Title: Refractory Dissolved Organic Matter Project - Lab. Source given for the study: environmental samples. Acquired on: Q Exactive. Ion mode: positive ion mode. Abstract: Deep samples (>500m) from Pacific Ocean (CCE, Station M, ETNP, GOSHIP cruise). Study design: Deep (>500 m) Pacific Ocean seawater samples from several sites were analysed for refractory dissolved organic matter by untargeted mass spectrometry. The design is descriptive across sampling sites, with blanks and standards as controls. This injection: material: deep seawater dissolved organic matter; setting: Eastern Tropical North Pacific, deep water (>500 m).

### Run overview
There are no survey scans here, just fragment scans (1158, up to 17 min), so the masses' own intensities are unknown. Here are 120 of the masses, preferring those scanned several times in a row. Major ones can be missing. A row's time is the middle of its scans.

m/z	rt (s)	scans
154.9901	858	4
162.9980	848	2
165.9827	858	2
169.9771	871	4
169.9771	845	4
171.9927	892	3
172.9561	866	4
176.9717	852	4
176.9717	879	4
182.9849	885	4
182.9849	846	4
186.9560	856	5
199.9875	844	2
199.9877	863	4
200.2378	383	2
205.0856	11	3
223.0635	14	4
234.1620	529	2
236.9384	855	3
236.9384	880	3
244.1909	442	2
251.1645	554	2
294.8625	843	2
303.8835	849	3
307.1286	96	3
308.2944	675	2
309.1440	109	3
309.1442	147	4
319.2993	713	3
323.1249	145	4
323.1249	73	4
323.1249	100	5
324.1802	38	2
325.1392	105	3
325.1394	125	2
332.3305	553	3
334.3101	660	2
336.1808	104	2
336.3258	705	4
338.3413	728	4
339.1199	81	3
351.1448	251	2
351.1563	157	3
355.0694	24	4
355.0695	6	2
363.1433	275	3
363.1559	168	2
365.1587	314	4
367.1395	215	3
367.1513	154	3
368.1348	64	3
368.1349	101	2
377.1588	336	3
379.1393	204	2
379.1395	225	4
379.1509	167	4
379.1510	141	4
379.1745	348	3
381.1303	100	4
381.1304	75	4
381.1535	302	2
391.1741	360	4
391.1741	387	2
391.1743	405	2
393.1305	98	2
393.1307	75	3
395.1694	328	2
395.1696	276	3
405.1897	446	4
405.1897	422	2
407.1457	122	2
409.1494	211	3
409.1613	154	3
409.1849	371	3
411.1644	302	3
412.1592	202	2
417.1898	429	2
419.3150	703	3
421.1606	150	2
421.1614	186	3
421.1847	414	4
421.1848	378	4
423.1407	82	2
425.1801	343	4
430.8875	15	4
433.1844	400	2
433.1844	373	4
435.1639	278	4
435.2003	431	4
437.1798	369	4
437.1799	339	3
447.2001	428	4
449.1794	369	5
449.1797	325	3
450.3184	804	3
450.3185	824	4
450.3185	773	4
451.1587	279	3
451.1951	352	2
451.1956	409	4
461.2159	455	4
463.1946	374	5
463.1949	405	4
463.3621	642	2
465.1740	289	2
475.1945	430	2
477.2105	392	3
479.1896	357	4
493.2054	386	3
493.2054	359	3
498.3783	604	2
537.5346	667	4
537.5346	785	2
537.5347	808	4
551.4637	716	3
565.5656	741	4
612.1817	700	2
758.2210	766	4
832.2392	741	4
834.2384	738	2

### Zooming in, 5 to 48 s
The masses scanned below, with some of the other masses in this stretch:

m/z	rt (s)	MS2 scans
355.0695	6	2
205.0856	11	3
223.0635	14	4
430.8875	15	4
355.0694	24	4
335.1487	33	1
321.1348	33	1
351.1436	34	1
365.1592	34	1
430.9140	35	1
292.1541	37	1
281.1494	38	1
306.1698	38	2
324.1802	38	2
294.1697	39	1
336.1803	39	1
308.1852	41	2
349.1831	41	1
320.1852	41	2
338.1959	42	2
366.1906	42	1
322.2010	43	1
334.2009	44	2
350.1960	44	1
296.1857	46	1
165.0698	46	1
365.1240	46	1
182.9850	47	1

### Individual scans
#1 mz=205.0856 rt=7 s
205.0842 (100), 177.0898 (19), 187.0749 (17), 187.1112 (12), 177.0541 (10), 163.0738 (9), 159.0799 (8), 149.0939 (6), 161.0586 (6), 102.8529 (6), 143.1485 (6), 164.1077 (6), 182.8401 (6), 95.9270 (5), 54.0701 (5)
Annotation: Composition C12H13O3+; not identified further.
Annotated peaks:
- 205.0842: precursor
- 187.0749: C12H11O2+ (H2O lost)
- 177.0898: C11H13O2+ (CO lost)
- 177.0541: C10H9O3+ (C2H4 lost)
- 163.0738: C10H11O2+ (C2H2O lost)
- 161.0586: C10H9O2+ (C2H4O lost)
- 159.0799: C11H11O+ (CH2O2 lost)

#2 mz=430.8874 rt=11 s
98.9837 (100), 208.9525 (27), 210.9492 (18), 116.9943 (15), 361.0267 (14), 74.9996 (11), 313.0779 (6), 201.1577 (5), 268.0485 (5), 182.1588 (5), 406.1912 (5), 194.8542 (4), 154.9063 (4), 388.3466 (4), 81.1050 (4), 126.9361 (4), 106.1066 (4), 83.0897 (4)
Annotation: Likely inorganic or metal-containing ion.

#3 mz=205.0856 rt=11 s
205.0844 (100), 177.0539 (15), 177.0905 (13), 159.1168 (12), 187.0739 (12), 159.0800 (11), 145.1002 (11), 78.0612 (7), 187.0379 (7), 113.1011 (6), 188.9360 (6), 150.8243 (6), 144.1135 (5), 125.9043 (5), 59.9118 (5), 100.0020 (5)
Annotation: Composition C12H13O3+; not identified further.

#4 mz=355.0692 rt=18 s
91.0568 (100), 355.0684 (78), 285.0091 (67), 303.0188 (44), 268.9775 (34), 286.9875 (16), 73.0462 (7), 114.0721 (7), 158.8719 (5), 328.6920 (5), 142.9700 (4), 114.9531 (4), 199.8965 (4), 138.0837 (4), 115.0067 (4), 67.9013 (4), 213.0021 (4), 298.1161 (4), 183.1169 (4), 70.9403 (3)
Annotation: Likely siloxane background ion. A better scan would help confirm this.

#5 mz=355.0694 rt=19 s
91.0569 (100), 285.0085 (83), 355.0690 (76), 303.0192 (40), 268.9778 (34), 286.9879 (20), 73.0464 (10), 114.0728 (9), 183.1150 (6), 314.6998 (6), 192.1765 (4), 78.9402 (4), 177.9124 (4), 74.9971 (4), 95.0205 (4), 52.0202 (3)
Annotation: Likely siloxane background ion. A better scan would help confirm this.

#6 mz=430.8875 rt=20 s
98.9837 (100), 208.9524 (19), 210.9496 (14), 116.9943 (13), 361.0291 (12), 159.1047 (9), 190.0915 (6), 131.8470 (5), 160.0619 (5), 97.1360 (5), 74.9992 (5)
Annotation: Likely inorganic or metal-containing ion.

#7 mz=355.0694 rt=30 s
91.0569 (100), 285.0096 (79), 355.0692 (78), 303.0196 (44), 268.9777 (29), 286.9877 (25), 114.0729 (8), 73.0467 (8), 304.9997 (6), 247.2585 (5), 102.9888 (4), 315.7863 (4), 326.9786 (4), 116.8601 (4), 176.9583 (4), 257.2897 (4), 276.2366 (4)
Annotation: Likely siloxane background ion. A better scan would help confirm this.

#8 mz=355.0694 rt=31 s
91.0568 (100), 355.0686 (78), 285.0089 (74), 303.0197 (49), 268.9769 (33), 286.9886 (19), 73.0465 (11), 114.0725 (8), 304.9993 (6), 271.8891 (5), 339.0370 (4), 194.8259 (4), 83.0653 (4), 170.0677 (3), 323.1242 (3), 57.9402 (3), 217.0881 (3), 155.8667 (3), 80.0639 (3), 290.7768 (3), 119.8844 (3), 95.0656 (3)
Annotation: Likely siloxane background ion. A better scan would help confirm this.

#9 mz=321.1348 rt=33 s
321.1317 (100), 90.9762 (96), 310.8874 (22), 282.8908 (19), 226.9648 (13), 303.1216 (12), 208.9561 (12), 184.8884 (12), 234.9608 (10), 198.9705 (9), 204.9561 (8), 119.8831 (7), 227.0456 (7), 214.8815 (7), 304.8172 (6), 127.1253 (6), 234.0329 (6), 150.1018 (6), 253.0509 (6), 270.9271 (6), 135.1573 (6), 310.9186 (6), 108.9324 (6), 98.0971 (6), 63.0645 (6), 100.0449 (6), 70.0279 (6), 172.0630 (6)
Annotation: Fragments with one fitting formula: 150.1018 C8H12N3+, 70.0279 C3H4NO+.

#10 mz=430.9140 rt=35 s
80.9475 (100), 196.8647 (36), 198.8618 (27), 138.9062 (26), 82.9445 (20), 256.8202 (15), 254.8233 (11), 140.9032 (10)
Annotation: Likely salt cluster ion.

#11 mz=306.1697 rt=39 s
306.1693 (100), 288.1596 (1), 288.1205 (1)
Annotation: Tentative composition C17H24NO4+. A better scan would help confirm this.

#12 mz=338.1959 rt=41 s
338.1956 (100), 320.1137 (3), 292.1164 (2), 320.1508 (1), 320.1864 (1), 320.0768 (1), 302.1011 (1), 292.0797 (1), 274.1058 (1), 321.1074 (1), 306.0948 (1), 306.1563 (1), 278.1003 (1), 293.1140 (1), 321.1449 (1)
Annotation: Tentative composition C18H28NO5+. This ion alone may not settle the call.

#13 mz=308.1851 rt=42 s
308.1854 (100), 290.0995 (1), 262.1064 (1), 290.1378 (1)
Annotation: Tentative composition C17H26NO4+.

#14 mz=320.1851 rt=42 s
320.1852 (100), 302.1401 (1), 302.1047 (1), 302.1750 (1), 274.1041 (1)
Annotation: Tentative composition C18H26NO4+.

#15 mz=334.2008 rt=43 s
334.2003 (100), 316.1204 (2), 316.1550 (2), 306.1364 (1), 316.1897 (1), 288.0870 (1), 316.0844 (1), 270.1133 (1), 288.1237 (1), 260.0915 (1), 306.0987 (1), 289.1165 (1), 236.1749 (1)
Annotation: Tentative composition C19H28NO4+. A better scan would help confirm this.

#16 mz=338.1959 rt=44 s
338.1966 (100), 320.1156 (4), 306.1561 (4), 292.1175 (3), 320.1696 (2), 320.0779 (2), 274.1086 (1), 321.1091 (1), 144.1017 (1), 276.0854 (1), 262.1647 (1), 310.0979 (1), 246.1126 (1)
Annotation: Tentative composition C18H28NO5+. This ion alone may not settle the call.

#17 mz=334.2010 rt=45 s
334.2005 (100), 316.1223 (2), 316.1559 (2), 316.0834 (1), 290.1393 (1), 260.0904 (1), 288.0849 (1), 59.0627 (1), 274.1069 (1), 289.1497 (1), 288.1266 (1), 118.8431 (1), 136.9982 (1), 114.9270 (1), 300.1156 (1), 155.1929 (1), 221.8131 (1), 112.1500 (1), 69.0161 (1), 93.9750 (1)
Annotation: Tentative composition C19H28NO4+. A better scan would help confirm this.

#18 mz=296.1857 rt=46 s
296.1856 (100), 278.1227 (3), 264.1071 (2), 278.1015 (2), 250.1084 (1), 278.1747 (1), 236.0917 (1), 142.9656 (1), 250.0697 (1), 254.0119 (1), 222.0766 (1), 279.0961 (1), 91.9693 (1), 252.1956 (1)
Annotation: Tentative composition C16H26NO4+. A better scan would help confirm this.

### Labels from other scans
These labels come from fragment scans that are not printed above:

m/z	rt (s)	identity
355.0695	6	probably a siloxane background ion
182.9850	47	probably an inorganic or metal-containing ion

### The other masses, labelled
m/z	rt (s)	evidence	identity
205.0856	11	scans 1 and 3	C12H13O3+
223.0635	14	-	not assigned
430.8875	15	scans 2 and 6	probably an inorganic or metal-containing ion
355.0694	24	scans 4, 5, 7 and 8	probably a siloxane background ion
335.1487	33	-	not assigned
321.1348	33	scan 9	not assigned
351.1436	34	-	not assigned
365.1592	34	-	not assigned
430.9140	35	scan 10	probably a salt cluster ion
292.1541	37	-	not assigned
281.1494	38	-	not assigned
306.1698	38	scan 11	tentatively C17H24NO4+
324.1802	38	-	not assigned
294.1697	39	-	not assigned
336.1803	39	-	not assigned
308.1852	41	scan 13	tentatively C17H26NO4+
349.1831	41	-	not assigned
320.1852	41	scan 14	tentatively C18H26NO4+
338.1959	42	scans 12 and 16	tentatively C18H28NO5+
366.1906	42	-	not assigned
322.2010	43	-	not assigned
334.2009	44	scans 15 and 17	tentatively C19H28NO4+
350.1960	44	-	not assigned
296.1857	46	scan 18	tentatively C16H26NO4+
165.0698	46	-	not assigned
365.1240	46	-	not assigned